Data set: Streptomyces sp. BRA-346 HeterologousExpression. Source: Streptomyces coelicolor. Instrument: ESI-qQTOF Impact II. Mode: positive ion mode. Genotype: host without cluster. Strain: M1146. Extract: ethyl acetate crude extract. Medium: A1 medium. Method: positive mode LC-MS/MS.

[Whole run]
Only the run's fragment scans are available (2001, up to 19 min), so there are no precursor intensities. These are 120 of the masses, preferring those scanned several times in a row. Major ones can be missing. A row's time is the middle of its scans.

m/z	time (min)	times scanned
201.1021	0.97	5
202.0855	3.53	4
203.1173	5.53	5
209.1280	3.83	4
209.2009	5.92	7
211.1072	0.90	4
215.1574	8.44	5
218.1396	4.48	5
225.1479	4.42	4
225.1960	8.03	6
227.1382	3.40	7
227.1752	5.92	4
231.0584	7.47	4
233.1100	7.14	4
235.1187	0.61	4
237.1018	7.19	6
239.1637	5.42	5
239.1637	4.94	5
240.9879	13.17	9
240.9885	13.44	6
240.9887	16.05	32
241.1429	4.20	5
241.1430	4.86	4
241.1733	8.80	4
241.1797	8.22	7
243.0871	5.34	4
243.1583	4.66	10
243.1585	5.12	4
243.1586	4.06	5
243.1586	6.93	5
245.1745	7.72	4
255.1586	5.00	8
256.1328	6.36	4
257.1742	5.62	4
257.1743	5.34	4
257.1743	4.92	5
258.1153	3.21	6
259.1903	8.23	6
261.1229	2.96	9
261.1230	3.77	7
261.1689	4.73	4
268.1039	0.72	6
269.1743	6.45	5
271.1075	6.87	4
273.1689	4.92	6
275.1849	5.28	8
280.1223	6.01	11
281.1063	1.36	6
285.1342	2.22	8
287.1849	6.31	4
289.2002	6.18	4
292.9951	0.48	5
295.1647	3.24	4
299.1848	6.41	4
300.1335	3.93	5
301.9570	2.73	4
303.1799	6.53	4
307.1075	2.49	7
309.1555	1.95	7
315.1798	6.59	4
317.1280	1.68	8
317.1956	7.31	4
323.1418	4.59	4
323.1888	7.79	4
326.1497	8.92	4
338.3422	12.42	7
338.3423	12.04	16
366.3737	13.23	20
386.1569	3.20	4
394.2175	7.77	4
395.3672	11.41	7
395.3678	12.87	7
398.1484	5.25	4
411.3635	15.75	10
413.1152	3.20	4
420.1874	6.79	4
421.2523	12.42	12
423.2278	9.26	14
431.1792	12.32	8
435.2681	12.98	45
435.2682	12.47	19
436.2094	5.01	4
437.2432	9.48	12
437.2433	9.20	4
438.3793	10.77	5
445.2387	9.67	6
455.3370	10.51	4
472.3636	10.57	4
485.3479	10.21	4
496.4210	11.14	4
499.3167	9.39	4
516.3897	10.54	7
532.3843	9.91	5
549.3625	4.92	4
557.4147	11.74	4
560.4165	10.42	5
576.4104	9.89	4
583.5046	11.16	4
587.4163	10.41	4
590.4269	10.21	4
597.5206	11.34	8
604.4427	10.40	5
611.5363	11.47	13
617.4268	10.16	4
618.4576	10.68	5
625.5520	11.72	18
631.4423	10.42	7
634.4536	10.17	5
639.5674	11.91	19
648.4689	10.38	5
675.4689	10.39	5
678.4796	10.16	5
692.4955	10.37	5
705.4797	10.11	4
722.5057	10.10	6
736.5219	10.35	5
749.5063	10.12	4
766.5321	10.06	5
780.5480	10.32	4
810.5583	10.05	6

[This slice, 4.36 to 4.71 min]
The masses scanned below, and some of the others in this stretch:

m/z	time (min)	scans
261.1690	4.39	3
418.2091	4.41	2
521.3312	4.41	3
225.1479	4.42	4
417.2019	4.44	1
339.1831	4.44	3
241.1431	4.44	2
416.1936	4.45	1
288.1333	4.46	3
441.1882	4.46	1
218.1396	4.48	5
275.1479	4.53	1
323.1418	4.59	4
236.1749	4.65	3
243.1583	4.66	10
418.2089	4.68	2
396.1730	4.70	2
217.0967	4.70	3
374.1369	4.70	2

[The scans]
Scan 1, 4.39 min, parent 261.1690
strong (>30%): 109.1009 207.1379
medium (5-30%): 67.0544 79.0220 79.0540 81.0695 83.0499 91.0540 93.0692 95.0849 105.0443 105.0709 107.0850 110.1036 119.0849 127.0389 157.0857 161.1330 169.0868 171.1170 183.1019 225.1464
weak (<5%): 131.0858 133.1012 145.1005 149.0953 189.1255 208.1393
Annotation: C13H25O5+; most likely C13H24O5 as [M+H]+. No structure assigned. (p = 0.93).
Peak assignments: 67.0544 = C5H7+ (loss of C8H18O5); 79.0540 = C6H7+; 81.0695 = C6H9+ (loss of C7H16O5); 83.0499 = C5H7O+ (loss of C8H18O4); 91.0540 = C7H7+; 93.0692 = C7H9+; 95.0849 = C7H11+ (loss of C6H14O5); 107.0850 = C8H11+; 109.1009 = C8H13+ (loss of C5H12O5); 119.0849 = C9H11+; 127.0389 = C6H7O3+; 131.0858 = C10H11+; 133.1012 = C10H13+; 145.1005 = C11H13+; 149.0953 = C10H13O+; 157.0857 = C8H13O3+ (loss of C5H12O2); 161.1330 = C12H17+; 171.1170 = C13H15+; 183.1019 = C10H15O3+; 207.1379 = C13H19O2+ (loss of 3 H2O)

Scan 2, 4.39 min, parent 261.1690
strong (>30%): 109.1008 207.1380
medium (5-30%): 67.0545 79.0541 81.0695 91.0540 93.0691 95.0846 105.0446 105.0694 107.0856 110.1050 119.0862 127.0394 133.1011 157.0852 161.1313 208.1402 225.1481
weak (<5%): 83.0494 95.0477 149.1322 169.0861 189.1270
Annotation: C13H25O5+; most likely C13H24O5 as [M+H]+. No structure assigned. (p = 0.94).
Peak assignments: 67.0545 = C5H7+ (loss of C8H18O5); 79.0541 = C6H7+; 81.0695 = C6H9+ (loss of C7H16O5); 83.0494 = C5H7O+ (loss of C8H18O4); 91.0540 = C7H7+; 93.0691 = C7H9+; 95.0846 = C7H11+ (loss of C6H14O5); 105.0694 = C8H9+; 107.0856 = C8H11+; 109.1008 = C8H13+ (loss of C5H12O5); 119.0862 = C9H11+; 127.0394 = C6H7O3+; 133.1011 = C10H13+; 149.1322 = C11H17+; 157.0852 = C8H13O3+ (loss of C5H12O2); 189.1270 = C13H17O+; 207.1380 = C13H19O2+ (loss of 3 H2O); 225.1481 = C13H21O3+ (loss of 2 H2O)

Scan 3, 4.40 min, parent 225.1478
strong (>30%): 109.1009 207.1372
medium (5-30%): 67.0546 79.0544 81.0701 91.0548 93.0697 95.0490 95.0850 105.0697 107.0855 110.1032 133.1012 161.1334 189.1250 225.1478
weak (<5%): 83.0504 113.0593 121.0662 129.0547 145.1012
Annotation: Elutes with scan 1, and the two masses fit one molecule, C13H24O5, as [M+H]+ there and [M+H-2H2O]+ here. So this ion is probably C13H21O3+.
Peak assignments: 67.0546 = C5H7+ (loss of C8H14O3); 79.0544 = C6H7+ (loss of C7H14O3); 81.0701 = C6H9+ (loss of C7H12O3); 91.0548 = C7H7+ (loss of C6H14O3); 93.0697 = C7H9+ (loss of C6H12O3); 95.0490 = C6H7O+ (loss of C7H14O2); 95.0850 = C7H11+ (loss of C6H10O3); 105.0697 = C8H9+ (loss of C5H12O3); 107.0855 = C8H11+ (loss of C5H10O3); 109.1009 = C8H13+ (loss of C5H8O3); 113.0593 = C6H9O2+ (loss of C7H12O); 129.0547 = C6H9O3+ (loss of C7H12); 133.1012 = C10H13+ (loss of C3H8O3); 145.1012 = C11H13+; 161.1334 = C12H17+ (loss of CH2O2 + H2O); 207.1372 = C13H19O2+ (loss of H2O); 225.1478 = precursor

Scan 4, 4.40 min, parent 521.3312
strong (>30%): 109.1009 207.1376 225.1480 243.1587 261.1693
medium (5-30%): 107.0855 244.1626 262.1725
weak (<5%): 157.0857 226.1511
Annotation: Comes out with scan 1, and together they fit one molecule, C13H24O5, as [M+H]+ there and [2M+H]+ here. That would make the ion C26H49O10+.
Peak assignments: 107.0855 = C8H11+; 109.1009 = C8H13+; 157.0857 = C8H13O3+; 207.1376 = C13H19O2+; 225.1480 = C13H21O3+; 243.1587 = C13H23O4+; 261.1693 = C13H25O5+

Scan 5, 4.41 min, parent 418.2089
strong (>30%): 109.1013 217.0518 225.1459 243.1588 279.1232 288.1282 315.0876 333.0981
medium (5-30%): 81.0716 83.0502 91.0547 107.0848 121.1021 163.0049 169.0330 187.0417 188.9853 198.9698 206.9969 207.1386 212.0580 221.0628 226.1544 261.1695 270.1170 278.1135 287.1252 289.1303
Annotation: Low-mass fragments fit 109.1013 C8H13+, 91.0547 C7H7+.

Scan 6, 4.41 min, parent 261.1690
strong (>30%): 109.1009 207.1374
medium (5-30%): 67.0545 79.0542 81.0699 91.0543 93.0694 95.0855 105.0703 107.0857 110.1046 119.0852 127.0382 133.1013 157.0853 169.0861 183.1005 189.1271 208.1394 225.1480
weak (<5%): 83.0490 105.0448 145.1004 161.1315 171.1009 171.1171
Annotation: C13H25O5+; most likely C13H24O5 as [M+H]+. No structure assigned. (p = 0.94).
Peak assignments: 67.0545 = C5H7+ (loss of C8H18O5); 79.0542 = C6H7+; 81.0699 = C6H9+ (loss of C7H16O5); 83.0490 = C5H7O+ (loss of C8H18O4); 91.0543 = C7H7+; 93.0694 = C7H9+; 95.0855 = C7H11+ (loss of C6H14O5); 105.0703 = C8H9+; 107.0857 = C8H11+; 109.1009 = C8H13+ (loss of C5H12O5); 119.0852 = C9H11+; 127.0382 = C6H7O3+; 133.1013 = C10H13+; 145.1004 = C11H13+; 157.0853 = C8H13O3+ (loss of C5H12O2); 161.1315 = C12H17+; 171.1009 = C9H15O3+ (loss of C4H10O2); 171.1171 = C13H15+; 189.1271 = C13H17O+; 207.1374 = C13H19O2+ (loss of 3 H2O); 225.1480 = C13H21O3+ (loss of 2 H2O)

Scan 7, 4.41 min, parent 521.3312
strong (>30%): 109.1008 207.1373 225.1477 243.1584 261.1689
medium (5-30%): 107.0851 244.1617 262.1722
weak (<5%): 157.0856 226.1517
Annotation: Elutes with scan 1, and the two masses fit one molecule, C13H24O5, as [M+H]+ there and [2M+H]+ here. That would make the ion C26H49O10+.
Peak assignments: 107.0851 = C8H11+; 109.1008 = C8H13+; 157.0856 = C8H13O3+; 207.1373 = C13H19O2+; 225.1477 = C13H21O3+; 243.1584 = C13H23O4+; 261.1689 = C13H25O5+

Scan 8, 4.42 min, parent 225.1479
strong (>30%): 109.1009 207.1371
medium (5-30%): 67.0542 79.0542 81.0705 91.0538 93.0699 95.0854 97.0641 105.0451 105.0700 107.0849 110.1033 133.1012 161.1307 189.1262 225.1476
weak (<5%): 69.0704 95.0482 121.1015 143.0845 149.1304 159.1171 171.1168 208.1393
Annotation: Elutes with scan 1, and the two masses fit one molecule, C13H24O5, as [M+H]+ there and [M+H-2H2O]+ here. That would make the ion C13H21O3+.
Peak assignments: 67.0542 = C5H7+ (loss of C8H14O3); 69.0704 = C5H9+ (loss of C8H12O3); 79.0542 = C6H7+ (loss of C7H14O3); 81.0705 = C6H9+ (loss of C7H12O3); 91.0538 = C7H7+ (loss of C6H14O3); 93.0699 = C7H9+ (loss of C6H12O3); 95.0482 = C6H7O+ (loss of C7H14O2); 95.0854 = C7H11+ (loss of C6H10O3); 97.0641 = C6H9O+ (loss of C7H12O2); 105.0700 = C8H9+ (loss of C5H12O3); 107.0849 = C8H11+ (loss of C5H10O3); 109.1009 = C8H13+ (loss of C5H8O3); 121.1015 = C9H13+ (loss of C4H8O3); 133.1012 = C10H13+ (loss of C3H8O3); 159.1171 = C12H15+; 171.1168 = C13H15+ (loss of 3 H2O); 207.1371 = C13H19O2+ (loss of H2O); 225.1476 = precursor

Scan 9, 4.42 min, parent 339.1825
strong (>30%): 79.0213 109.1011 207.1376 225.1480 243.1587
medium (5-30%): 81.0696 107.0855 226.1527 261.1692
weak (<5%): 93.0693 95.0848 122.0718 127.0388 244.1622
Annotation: Formula candidates: C15H31O6S+ 0.51. Top candidate: [M+H]+ of C15H30O6S. Under C15H31O6S+: fragment formulas: 261.1692 C13H25O5+, 243.1587 C13H23O4+, 225.1480 C13H21O3+, 207.1376 C13H19O2+, 127.0388 C6H7O3+, 109.1011 C8H13+, 107.0855 C8H11+, 95.0848 C7H11+, 93.0693 C7H9+, 81.0696 C6H9+, 79.0213 C2H7OS+.

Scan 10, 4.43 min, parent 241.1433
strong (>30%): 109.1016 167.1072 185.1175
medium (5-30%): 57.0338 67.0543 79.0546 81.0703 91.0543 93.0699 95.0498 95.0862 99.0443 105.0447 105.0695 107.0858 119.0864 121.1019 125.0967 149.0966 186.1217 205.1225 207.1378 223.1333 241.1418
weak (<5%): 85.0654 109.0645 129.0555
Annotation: Composition C13H21O4+; not identified further. (p = 0.99).
Peak assignments: 57.0338 = C3H5O+ (loss of C10H16O3); 67.0543 = C5H7+ (loss of C8H14O4); 79.0546 = C6H7+ (loss of C7H14O4); 81.0703 = C6H9+ (loss of C7H12O4); 85.0654 = C5H9O+ (loss of C8H12O3); 91.0543 = C7H7+ (loss of C6H14O4); 93.0699 = C7H9+ (loss of C6H12O4); 95.0498 = C6H7O+ (loss of C7H14O3); 95.0862 = C7H11+ (loss of C6H10O4); 99.0443 = C5H7O2+ (loss of C8H14O2); 105.0695 = C8H9+ (loss of C5H12O4); 107.0858 = C8H11+ (loss of C5H10O4); 109.0645 = C7H9O+ (loss of C6H12O3); 109.1016 = C8H13+ (loss of C5H8O4); 119.0864 = C9H11+ (loss of C4H10O4); 121.1019 = C9H13+ (loss of C4H8O4); 125.0967 = C8H13O+ (loss of C5H8O3); 129.0555 = C6H9O3+ (loss of C7H12O); 149.0966 = C10H13O+ (loss of C3H8O3); 167.1072 = C10H15O2+ (loss of C3H6O2); 185.1175 = C10H17O3+ (loss of C3H4O); 205.1225 = C13H17O2+ (loss of 2 H2O); 223.1333 = C13H19O3+ (loss of H2O); 241.1418 = precursor

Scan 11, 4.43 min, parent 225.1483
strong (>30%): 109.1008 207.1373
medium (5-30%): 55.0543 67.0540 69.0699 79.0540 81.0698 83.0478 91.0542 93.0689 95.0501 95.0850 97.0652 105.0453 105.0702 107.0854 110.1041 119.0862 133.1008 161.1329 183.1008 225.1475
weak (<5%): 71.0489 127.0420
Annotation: Elutes with scan 1, and together they fit one molecule, C13H24O5, as [M+H]+ there and [M+H-2H2O]+ here. So this ion is probably C13H21O3+.
Peak assignments: 55.0543 = C4H7+ (loss of C9H14O3); 67.0540 = C5H7+ (loss of C8H14O3); 69.0699 = C5H9+ (loss of C8H12O3); 71.0489 = C4H7O+ (loss of C9H14O2); 79.0540 = C6H7+ (loss of C7H14O3); 81.0698 = C6H9+ (loss of C7H12O3); 91.0542 = C7H7+ (loss of C6H14O3); 93.0689 = C7H9+ (loss of C6H12O3); 95.0501 = C6H7O+ (loss of C7H14O2); 95.0850 = C7H11+ (loss of C6H10O3); 97.0652 = C6H9O+ (loss of C7H12O2); 105.0702 = C8H9+ (loss of C5H12O3); 107.0854 = C8H11+ (loss of C5H10O3); 109.1008 = C8H13+ (loss of C5H8O3); 133.1008 = C10H13+ (loss of C3H8O3); 183.1008 = C10H15O3+ (loss of C3H6); 207.1373 = C13H19O2+ (loss of H2O); 225.1475 = precursor

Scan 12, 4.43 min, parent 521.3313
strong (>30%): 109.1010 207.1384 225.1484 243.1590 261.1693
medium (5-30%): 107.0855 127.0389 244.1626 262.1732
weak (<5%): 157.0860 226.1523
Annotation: Appears at about the same time as scan 1, and the two masses fit one molecule, C13H24O5, as [M+H]+ there and [2M+H]+ here. So this ion is probably C26H49O10+.
Peak assignments: 107.0855 = C8H11+; 109.1010 = C8H13+; 127.0389 = C6H7O3+; 157.0860 = C8H13O3+; 207.1384 = C13H19O2+; 225.1484 = C13H21O3+; 243.1590 = C13H23O4+; 261.1693 = C13H25O5+

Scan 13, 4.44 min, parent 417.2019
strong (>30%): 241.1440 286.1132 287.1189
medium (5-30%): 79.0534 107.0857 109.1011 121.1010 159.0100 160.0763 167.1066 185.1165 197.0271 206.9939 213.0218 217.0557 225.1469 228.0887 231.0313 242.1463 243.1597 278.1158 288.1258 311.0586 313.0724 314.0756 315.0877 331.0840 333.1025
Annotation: Low-mass fragments fit 121.1010 C9H13+, 109.1011 C8H13+, 107.0857 C8H11+.

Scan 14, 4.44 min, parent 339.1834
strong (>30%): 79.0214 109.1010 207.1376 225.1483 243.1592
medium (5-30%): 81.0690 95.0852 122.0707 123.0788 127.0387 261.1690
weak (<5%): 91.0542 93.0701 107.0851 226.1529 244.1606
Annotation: Formula candidates: C15H31O6S+ 0.76. Top candidate: [M+H]+ of C15H30O6S. Under C15H31O6S+: peaks explained: 261.1690 C13H25O5+, 243.1592 C13H23O4+, 225.1483 C13H21O3+, 207.1376 C13H19O2+, 127.0387 C6H7O3+, 109.1010 C8H13+, 107.0851 C8H11+, 95.0852 C7H11+, 93.0701 C7H9+, 91.0542 C7H7+, 81.0690 C6H9+, 79.0214 C2H7OS+.

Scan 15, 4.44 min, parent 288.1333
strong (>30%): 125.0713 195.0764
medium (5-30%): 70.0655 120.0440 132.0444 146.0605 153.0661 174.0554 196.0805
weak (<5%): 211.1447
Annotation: Composition C15H18N3O3+; not identified further. (p = 1.00).
Peak assignments: 70.0655 = C4H8N+; 120.0440 = C7H6NO+ (loss of C8H12N2O2); 125.0713 = C6H9N2O+ (loss of C9H9NO2); 132.0444 = C8H6NO+ (loss of C7H12N2O2); 146.0605 = C9H8NO+ (loss of C6H10N2O2); 153.0661 = C7H9N2O2+ (loss of C8H9NO); 174.0554 = C10H8NO2+ (loss of C5H10N2O); 195.0764 = C9H11N2O3+ (loss of C6H7N)

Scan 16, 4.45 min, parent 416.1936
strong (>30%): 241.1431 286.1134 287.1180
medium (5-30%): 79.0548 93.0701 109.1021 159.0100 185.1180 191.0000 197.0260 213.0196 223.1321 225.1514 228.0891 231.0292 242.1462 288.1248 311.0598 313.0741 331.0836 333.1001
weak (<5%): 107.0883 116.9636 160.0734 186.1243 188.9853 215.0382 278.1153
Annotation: Low-mass fragments fit 93.0701 C7H9+, 79.0548 C6H7+.

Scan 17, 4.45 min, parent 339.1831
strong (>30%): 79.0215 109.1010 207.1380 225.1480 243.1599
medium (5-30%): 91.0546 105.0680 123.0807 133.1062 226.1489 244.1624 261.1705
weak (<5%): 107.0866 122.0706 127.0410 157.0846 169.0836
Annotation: Low-mass fragments fit 123.0807 C8H11O+, 109.1010 C8H13+, 91.0546 C7H7+. Formula candidates: C15H31O6S+ 0.39.

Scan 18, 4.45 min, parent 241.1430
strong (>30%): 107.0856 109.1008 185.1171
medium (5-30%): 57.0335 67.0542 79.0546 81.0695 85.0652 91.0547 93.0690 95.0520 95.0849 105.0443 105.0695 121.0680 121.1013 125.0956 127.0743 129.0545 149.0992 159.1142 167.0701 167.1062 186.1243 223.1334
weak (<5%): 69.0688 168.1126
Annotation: Composition C13H21O4+; not identified further. (p = 0.99).
Peak assignments: 57.0335 = C3H5O+ (loss of C10H16O3); 67.0542 = C5H7+ (loss of C8H14O4); 79.0546 = C6H7+ (loss of C7H14O4); 81.0695 = C6H9+ (loss of C7H12O4); 85.0652 = C5H9O+ (loss of C8H12O3); 91.0547 = C7H7+ (loss of C6H14O4); 93.0690 = C7H9+ (loss of C6H12O4); 95.0849 = C7H11+ (loss of C6H10O4); 105.0695 = C8H9+ (loss of C5H12O4); 107.0856 = C8H11+ (loss of C5H10O4); 109.1008 = C8H13+ (loss of C5H8O4); 121.1013 = C9H13+ (loss of C4H8O4); 125.0956 = C8H13O+ (loss of C5H8O3); 129.0545 = C6H9O3+ (loss of C7H12O); 167.0701 = C9H11O3+ (loss of C4H10O); 167.1062 = C10H15O2+ (loss of C3H6O2); 185.1171 = C10H17O3+ (loss of C3H4O); 223.1334 = C13H19O3+ (loss of H2O)

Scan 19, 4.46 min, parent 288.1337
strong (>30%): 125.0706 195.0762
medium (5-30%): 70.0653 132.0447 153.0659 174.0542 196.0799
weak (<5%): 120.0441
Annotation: Composition C15H18N3O3+; not identified further. (p = 1.00).
Peak assignments: 70.0653 = C4H8N+; 120.0441 = C7H6NO+ (loss of C8H12N2O2); 125.0706 = C6H9N2O+ (loss of C9H9NO2); 132.0447 = C8H6NO+ (loss of C7H12N2O2); 153.0659 = C7H9N2O2+ (loss of C8H9NO); 174.0542 = C10H8NO2+ (loss of C5H10N2O); 195.0762 = C9H11N2O3+ (loss of C6H7N)

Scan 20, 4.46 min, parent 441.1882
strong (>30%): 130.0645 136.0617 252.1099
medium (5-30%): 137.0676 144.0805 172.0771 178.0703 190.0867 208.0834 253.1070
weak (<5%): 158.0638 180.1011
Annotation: C21H25N6O5+; most likely C21H24N6O5 as [M+H]+. No structure assigned. (p = 0.71).
Peak assignments: 130.0645 = C9H8N+; 136.0617 = C5H6N5+; 144.0805 = C10H10N+; 178.0703 = C6H12NO5+; 180.1011 = C10H14NO2+; 190.0867 = C11H12NO2+; 208.0834 = C8H10N5O2+; 252.1099 = C10H14N5O3+ (loss of C11H11NO2); 253.1070 = C13H17O5+ (loss of C8H8N6)

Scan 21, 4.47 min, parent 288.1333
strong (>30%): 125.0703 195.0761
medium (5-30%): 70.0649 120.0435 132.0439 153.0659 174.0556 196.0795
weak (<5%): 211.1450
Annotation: Composition C15H18N3O3+; not identified further. (p = 1.00).
Peak assignments: 70.0649 = C4H8N+; 120.0435 = C7H6NO+ (loss of C8H12N2O2); 125.0703 = C6H9N2O+ (loss of C9H9NO2); 132.0439 = C8H6NO+ (loss of C7H12N2O2); 153.0659 = C7H9N2O2+ (loss of C8H9NO); 174.0556 = C10H8NO2+ (loss of C5H10N2O); 195.0761 = C9H11N2O3+ (loss of C6H7N)

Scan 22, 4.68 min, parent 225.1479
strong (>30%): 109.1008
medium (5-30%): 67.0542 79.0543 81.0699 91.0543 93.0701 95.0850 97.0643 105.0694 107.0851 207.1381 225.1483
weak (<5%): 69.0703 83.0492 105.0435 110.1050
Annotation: This mass peaks at the same time as that of scan 1, and together they fit one molecule, C13H24O5, as [M+H]+ there and [M+H-2H2O]+ here. That would make the ion C13H21O3+.
Peak assignments: 67.0542 = C5H7+ (loss of C8H14O3); 69.0703 = C5H9+ (loss of C8H12O3); 79.0543 = C6H7+ (loss of C7H14O3); 81.0699 = C6H9+ (loss of C7H12O3); 83.0492 = C5H7O+ (loss of C8H14O2); 91.0543 = C7H7+ (loss of C6H14O3); 93.0701 = C7H9+ (loss of C6H12O3); 95.0850 = C7H11+ (loss of C6H10O3); 97.0643 = C6H9O+ (loss of C7H12O2); 105.0694 = C8H9+ (loss of C5H12O3); 107.0851 = C8H11+ (loss of C5H10O3); 109.1008 = C8H13+ (loss of C5H8O3); 207.1381 = C13H19O2+ (loss of H2O); 225.1483 = precursor

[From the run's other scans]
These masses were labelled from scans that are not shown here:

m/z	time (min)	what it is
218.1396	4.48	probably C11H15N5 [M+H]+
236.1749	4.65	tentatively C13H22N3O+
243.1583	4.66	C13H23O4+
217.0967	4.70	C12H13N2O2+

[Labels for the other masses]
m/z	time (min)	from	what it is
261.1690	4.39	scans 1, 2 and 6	probably C13H24O5 [M+H]+
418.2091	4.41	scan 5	not assigned
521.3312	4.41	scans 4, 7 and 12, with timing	probably [2M+H]+ of the molecule that gives 261.1690 (C13H24O5)
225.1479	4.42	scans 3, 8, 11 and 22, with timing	probably [M+H-2H2O]+ of the molecule that gives 261.1690 (C13H24O5)
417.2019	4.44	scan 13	not assigned
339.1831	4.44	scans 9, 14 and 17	not assigned
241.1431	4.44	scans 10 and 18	C13H21O4+
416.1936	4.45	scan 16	not assigned
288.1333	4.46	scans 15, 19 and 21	C15H18N3O3+
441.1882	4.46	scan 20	probably C21H24N6O5 [M+H]+
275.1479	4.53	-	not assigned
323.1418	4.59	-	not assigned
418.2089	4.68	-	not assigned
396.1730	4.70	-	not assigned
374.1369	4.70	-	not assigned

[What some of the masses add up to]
- At 4.39 min, 3 masses probably come from one molecule, C13H24O5: 261.1690 [M+H]+, 225.1479 [M+H-2H2O]+ and 521.3312 [2M+H]+.